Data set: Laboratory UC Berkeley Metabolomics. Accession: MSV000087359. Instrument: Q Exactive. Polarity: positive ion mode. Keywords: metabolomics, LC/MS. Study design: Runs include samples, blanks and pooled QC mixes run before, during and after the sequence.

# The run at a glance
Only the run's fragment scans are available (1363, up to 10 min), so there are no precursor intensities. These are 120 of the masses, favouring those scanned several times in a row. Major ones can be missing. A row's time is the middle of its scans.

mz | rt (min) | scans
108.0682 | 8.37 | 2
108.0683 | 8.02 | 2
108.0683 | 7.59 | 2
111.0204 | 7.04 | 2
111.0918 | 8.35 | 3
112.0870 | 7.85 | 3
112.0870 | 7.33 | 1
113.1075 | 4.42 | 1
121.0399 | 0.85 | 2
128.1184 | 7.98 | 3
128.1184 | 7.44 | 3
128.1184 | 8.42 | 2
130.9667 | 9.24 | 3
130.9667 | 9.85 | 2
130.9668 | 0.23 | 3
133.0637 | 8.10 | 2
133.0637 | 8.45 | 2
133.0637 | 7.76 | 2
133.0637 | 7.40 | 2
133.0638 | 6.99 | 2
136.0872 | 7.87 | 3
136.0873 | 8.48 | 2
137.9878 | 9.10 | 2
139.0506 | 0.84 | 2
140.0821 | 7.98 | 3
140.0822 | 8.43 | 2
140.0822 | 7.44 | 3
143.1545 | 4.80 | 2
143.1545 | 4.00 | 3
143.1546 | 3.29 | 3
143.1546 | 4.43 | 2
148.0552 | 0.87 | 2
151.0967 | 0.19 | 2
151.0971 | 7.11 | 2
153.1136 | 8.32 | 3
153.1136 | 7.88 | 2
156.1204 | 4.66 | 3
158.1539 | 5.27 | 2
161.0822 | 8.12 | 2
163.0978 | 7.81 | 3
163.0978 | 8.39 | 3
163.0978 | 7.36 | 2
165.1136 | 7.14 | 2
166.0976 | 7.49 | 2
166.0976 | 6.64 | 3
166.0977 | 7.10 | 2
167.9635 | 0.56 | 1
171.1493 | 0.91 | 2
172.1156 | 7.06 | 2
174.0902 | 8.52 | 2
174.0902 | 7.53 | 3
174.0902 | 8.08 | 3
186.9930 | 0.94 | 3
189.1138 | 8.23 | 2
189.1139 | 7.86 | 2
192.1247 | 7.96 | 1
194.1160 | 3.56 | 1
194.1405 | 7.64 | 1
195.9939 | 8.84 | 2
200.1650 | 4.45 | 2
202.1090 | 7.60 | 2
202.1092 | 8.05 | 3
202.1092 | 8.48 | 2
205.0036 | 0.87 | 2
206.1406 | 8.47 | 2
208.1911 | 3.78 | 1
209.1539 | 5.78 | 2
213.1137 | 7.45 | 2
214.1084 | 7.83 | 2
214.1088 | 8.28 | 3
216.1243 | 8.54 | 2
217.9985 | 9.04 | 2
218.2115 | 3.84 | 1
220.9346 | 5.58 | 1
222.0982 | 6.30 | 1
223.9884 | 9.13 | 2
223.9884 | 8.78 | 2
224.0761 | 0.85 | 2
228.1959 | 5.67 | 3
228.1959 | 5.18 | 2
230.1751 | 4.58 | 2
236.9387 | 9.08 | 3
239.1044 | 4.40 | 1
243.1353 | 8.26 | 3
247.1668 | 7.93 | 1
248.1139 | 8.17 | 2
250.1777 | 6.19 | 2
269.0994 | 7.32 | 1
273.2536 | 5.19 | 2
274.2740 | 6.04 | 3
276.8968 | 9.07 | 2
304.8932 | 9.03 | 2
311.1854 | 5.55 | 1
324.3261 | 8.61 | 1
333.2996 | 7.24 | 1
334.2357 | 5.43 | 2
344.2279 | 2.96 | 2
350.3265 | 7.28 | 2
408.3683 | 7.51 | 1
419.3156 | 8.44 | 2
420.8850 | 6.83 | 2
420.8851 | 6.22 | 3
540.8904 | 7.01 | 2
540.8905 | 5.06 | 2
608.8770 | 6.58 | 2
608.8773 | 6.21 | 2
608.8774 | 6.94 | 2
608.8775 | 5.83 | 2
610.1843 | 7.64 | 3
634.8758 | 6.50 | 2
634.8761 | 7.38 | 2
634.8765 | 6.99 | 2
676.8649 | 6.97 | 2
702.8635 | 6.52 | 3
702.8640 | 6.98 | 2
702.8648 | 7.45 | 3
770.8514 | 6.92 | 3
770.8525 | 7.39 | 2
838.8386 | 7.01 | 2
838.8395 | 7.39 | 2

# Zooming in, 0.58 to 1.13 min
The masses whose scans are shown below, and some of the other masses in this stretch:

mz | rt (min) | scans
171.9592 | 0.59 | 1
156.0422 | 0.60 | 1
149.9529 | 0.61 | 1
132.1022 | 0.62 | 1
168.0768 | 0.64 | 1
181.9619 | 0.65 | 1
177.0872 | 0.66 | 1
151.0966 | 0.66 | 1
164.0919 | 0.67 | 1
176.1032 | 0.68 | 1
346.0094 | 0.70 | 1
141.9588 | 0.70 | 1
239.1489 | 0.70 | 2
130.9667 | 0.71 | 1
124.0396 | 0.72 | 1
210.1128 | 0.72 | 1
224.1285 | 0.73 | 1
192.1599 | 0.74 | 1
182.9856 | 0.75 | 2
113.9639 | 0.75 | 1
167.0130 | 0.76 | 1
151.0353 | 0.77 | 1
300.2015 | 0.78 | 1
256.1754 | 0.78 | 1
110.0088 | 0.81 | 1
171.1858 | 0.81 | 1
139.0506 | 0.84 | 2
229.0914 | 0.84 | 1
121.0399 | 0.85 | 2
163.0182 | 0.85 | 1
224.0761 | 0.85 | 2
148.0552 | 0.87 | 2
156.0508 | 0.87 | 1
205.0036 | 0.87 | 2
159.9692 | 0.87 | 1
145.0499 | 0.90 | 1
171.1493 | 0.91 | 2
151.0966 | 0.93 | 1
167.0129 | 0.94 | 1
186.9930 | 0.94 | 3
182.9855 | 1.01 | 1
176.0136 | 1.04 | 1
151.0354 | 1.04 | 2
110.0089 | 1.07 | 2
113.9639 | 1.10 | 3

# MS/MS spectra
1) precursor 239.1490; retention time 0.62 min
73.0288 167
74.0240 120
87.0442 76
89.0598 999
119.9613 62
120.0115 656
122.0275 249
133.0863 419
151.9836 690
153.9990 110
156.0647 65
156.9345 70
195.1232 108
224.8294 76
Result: [M+H]+ of C10H22O6; best candidate, uncertain: pentaethylene glycol, OCCOCCOCCOCCOCCO. Much of the strong signal is not assigned to this ion.

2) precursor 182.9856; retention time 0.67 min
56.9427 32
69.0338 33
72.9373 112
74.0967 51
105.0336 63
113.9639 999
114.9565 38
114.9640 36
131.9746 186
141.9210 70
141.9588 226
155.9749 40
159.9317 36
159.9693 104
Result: Likely inorganic or metal-containing ion.

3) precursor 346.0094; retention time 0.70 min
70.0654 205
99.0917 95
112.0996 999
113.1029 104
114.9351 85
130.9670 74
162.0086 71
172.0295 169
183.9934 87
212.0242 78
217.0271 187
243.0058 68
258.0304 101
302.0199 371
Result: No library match. No formula scored well. Neutral losses: CO2 to 302.0199. Low-mass fragments fit 99.0917 C5H11N2+, 70.0654 C4H8N+. Commonly read as 70.0654 (proline immonium), though other structures fit.

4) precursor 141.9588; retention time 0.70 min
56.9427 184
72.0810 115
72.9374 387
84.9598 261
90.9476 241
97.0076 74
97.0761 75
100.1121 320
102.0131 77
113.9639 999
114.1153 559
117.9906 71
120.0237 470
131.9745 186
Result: Likely inorganic or metal-containing ion.

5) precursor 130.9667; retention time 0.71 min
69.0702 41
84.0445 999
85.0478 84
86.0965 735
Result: Likely iron adduct ion: FeC2H5NO2+. A better scan would help confirm this.

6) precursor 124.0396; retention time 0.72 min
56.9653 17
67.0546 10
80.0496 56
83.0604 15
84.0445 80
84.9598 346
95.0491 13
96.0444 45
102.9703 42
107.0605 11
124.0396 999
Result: Ion formula C6H6NO2+; adduct and structure open. A better scan would help confirm this.

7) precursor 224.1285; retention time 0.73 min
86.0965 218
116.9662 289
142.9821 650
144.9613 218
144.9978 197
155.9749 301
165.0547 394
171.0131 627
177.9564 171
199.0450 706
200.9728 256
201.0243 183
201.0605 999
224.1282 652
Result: Best ion formula, uncertain: C12H18NO3+. A better scan would help confirm this. Much of the strong signal is not assigned to this ion.

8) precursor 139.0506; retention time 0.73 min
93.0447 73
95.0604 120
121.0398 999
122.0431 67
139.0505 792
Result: [M+H]+ of C6H6N2O2, probably Urocanic acid, O=C(O)C=Cc1cnc[nH]1. Class: Azoles.
Chance of each structure for C6H6N2O2 [M+H]+: Urocanic acid, O=C(O)C=Cc1cnc[nH]1 0.80; none of these 0.20
Annotated peaks: 93.0447 C5H5N2+ (loss of CH2O2); 95.0604 C5H7N2+ (loss of CO2); 121.0398 C6H5N2O+ (loss of H2O); 139.0505 C6H7N2O2+ (precursor)

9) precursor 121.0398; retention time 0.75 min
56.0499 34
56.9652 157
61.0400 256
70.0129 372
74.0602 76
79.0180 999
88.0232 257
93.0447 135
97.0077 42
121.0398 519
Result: [M+H-H2O]+ of C6H6N2O2; best candidate, uncertain: Urocanic acid, O=C(O)C=Cc1cnc[nH]1. A better scan would help confirm this.
Chance of each structure for C6H6N2O2 [M+H-H2O]+: Urocanic acid, O=C(O)C=Cc1cnc[nH]1 0.59; none of these 0.41
Annotated peaks: 79.0180 C5H3O+ (loss of CH2N2); 93.0447 C5H5N2+ (loss of CO); 121.0398 C6H5N2O+ (precursor)

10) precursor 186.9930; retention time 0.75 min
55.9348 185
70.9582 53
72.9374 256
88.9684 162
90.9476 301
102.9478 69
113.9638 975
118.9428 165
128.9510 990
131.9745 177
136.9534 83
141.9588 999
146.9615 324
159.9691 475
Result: Likely inorganic or metal-containing ion.

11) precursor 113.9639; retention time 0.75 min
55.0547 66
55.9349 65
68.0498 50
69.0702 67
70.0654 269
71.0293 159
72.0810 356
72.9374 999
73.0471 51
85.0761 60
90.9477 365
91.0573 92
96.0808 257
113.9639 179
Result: Likely iron adduct ion: FeC2H4NO+.

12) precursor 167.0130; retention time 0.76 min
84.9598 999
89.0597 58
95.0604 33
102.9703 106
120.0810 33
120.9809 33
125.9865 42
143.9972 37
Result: Likely inorganic or metal-containing ion.

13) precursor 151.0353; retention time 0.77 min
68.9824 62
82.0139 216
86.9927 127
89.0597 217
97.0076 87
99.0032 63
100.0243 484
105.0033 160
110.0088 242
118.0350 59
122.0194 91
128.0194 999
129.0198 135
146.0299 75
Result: Likely magnesium adduct ion: MgC5H7N2O2+.

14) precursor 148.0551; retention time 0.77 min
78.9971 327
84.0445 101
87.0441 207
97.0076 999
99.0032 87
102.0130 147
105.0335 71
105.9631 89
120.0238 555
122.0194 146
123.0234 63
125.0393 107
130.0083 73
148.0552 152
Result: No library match. No formula scored well. Neutral losses: C2H4 to 120.0238, C2H6O to 102.0130. Low-mass fragments fit 87.0441 C4H7O2+, 84.0445 C4H6NO+.

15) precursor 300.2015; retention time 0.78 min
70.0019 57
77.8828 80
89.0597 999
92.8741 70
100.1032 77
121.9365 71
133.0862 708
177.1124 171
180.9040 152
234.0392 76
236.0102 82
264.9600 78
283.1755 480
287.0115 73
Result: [M+NH4]+ of C12H26O7, probably Hexaethylene glycol, OCCOCCOCCOCCOCCOCCO. Class: Organooxygen compounds. A better scan would help confirm this.
Chance of each structure for C12H26O7 [M+NH4]+: Hexaethylene glycol, OCCOCCOCCOCCOCCOCCO 0.90; none of these 0.10
Annotated peaks: 89.0597 C4H9O2+ from *CCOCCO; 133.0862 C6H13O3+ from *CCOCCOCCO; 283.1755 C12H27O7+ (loss of NH3)

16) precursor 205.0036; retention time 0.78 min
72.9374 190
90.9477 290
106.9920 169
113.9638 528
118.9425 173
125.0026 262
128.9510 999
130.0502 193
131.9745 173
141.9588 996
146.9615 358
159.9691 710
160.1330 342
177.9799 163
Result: Likely inorganic or metal-containing ion.

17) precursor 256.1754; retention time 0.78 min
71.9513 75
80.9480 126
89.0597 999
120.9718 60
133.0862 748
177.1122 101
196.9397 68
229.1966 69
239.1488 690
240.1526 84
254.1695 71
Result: [M+NH4]+ of C10H22O6, probably pentaethylene glycol, OCCOCCOCCOCCOCCO. Class: Organooxygen compounds.
Chance of each structure for C10H22O6 [M+NH4]+: pentaethylene glycol, OCCOCCOCCOCCOCCO 0.89; none of these 0.11
Annotated peaks: 89.0597 C4H9O2+ from *CCOCCO; 133.0862 C6H13O3+ from *CCOCCOCCO; 177.1122 C8H17O4+ from *CCOCCOCCOCCO; 239.1488 C10H23O6+ (loss of NH3)

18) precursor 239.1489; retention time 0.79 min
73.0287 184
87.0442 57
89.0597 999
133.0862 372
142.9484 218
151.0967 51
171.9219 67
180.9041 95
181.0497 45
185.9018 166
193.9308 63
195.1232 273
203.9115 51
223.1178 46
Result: [M+H]+ of C10H22O6, probably pentaethylene glycol, OCCOCCOCCOCCOCCO. Class: Organooxygen compounds.
Chance of each structure for C10H22O6 [M+H]+: pentaethylene glycol, OCCOCCOCCOCCOCCO 0.77; none of these 0.23
Annotated peaks: 73.0287 C3H5O2+; 87.0442 C4H7O2+; 89.0597 C4H9O2+ from *CCOCCO; 133.0862 C6H13O3+ from *CCOCCOCCO; 151.0967 C6H15O4+ from *OCCOCCOCCO; 195.1232 C8H19O5+ (loss of C2H4O); 223.1178 C9H19O6+ (loss of CH4)

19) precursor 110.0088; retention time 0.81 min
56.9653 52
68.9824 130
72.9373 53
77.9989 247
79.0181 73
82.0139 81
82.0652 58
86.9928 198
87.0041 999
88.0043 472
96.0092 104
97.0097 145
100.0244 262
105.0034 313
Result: Likely magnesium adduct ion: MgC3H4NO2+.

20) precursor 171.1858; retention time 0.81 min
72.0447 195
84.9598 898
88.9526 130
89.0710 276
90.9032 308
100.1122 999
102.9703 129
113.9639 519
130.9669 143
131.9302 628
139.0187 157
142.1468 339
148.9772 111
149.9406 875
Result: Best ion formula, uncertain: C10H23N2+. A better scan would help confirm this. Much of the strong signal is not assigned to this ion.

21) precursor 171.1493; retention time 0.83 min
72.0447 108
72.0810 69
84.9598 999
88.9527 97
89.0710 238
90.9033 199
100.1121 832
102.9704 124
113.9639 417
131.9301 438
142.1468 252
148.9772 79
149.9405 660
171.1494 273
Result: Best ion formula, uncertain: C9H19N2O+. Much of the strong signal is not assigned to this ion.

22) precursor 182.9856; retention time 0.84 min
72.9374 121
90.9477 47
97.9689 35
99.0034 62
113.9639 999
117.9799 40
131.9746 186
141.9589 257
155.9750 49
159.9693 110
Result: Likely inorganic or metal-containing ion.

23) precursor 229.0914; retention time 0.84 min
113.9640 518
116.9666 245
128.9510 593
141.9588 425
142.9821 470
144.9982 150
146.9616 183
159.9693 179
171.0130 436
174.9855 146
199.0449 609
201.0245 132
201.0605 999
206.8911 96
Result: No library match. No formula scored well. Neutral losses: C2H4 to 201.0605.

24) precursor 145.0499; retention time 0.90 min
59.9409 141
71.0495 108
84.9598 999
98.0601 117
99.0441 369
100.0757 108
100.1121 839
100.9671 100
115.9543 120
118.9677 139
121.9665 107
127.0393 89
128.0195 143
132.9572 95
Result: Ion formula C6H9O4+; adduct and structure open. Much of the strong signal is not assigned to this ion.

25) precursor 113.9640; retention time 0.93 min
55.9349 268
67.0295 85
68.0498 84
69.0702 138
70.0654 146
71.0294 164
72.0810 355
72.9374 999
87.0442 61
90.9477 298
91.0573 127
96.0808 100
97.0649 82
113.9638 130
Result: Likely iron adduct ion: FeC2H4NO+.

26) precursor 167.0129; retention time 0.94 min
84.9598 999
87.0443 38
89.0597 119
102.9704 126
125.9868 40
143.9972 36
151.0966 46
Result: Likely inorganic or metal-containing ion.

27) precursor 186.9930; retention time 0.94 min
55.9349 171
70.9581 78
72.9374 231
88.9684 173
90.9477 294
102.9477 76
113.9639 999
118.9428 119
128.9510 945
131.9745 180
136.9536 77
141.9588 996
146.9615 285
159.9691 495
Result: Likely inorganic or metal-containing ion.

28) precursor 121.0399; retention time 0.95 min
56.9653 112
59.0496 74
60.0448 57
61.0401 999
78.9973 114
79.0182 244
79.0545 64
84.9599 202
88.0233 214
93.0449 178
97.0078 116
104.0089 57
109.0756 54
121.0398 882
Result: Ion formula C6H5N2O+; adduct and structure open. Another ion of the same compound would help confirm this.

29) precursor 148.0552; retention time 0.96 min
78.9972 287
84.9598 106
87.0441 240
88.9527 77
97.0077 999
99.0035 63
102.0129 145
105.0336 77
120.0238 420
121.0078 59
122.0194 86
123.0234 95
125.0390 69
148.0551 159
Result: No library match. No formula scored well. Neutral losses: C2H4 to 120.0238, C2H6O to 102.0129. Low-mass fragments fit 87.0441 C4H7O2+.

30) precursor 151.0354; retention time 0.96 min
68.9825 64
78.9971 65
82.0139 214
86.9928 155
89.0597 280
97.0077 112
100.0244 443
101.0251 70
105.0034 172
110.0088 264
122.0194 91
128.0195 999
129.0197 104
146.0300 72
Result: Likely magnesium adduct ion: MgC5H7N2O2+.

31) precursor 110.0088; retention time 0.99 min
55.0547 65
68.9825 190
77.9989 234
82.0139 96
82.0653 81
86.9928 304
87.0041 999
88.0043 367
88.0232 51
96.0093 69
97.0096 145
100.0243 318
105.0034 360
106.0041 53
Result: Likely magnesium adduct ion: MgC3H4NO2+.

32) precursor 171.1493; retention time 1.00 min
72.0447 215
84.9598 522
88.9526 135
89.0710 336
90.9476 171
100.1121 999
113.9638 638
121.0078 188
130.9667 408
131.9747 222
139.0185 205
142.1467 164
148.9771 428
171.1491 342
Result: Best ion formula, uncertain: C9H19N2O+. Much of the strong signal is not assigned to this ion.

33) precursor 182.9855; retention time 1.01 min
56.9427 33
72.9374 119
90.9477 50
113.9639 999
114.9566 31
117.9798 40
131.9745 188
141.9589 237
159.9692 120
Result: Likely inorganic or metal-containing ion.

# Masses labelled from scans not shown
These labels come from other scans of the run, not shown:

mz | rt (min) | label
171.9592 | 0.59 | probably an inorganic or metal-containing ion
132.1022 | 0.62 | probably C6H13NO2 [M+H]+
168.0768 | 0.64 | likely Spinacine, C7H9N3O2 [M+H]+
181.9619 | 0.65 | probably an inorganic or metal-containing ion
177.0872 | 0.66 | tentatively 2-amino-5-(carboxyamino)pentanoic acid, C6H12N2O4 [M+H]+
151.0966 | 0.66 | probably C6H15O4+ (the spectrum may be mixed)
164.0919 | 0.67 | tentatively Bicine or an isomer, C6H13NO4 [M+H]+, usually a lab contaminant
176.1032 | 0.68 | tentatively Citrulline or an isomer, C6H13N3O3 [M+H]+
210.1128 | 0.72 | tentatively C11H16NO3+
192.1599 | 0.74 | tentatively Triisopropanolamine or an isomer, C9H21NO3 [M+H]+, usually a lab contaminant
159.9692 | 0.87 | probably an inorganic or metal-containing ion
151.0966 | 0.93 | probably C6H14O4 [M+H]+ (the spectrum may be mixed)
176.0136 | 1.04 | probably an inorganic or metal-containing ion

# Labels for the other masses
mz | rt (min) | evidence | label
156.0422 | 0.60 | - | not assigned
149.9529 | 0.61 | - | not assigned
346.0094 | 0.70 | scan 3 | not assigned
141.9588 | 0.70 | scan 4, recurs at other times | probably an inorganic or metal-containing ion (perhaps background, or a peak's tail)
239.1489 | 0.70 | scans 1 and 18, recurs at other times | likely pentaethylene glycol, C10H22O6 [M+H]+, usually a lab contaminant (perhaps background, or a peak's tail)
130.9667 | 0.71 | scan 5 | probably an iron adduct ion
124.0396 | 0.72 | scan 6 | probably C6H6NO2+
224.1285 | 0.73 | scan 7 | tentatively C12H18NO3+ (the spectrum may be mixed)
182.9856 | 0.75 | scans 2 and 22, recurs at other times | probably an inorganic or metal-containing ion (perhaps background, or a peak's tail)
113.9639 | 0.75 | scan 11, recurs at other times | probably an iron adduct ion (perhaps background, or a peak's tail)
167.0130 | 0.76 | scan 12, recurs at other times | probably an inorganic or metal-containing ion (perhaps background, or a peak's tail)
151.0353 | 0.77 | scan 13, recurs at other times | probably a magnesium adduct ion (perhaps background, or a peak's tail)
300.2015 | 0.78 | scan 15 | likely Hexaethylene glycol, C12H26O7 [M+NH4]+, usually a lab contaminant
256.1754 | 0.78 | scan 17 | likely pentaethylene glycol, C10H22O6 [M+NH4]+, usually a lab contaminant
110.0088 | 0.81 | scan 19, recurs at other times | probably a magnesium adduct ion (perhaps background, or a peak's tail)
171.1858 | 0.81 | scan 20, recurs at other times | tentatively C10H23N2+ (the spectrum may be mixed) (perhaps background, or a peak's tail)
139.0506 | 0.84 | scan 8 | likely Urocanic acid, C6H6N2O2 [M+H]+
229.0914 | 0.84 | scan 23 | not assigned
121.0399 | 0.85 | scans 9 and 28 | tentatively Urocanic acid, C6H6N2O2 [M+H-H2O]+
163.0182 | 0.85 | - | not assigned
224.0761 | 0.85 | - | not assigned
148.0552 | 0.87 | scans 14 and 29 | not assigned
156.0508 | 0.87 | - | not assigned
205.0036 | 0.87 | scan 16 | probably an inorganic or metal-containing ion
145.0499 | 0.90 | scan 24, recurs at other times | probably C6H9O4+ (the spectrum may be mixed) (perhaps background, or a peak's tail)
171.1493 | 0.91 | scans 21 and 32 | tentatively C9H19N2O+ (the spectrum may be mixed)
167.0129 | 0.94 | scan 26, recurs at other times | probably an inorganic or metal-containing ion (perhaps background, or a peak's tail)
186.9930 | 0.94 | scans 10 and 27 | probably an inorganic or metal-containing ion
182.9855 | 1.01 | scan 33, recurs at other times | probably an inorganic or metal-containing ion (perhaps background, or a peak's tail)
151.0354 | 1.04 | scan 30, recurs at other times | probably a magnesium adduct ion (perhaps background, or a peak's tail)
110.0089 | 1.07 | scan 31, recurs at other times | probably a magnesium adduct ion (perhaps background, or a peak's tail)
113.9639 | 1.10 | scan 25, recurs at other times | probably an iron adduct ion (perhaps background, or a peak's tail)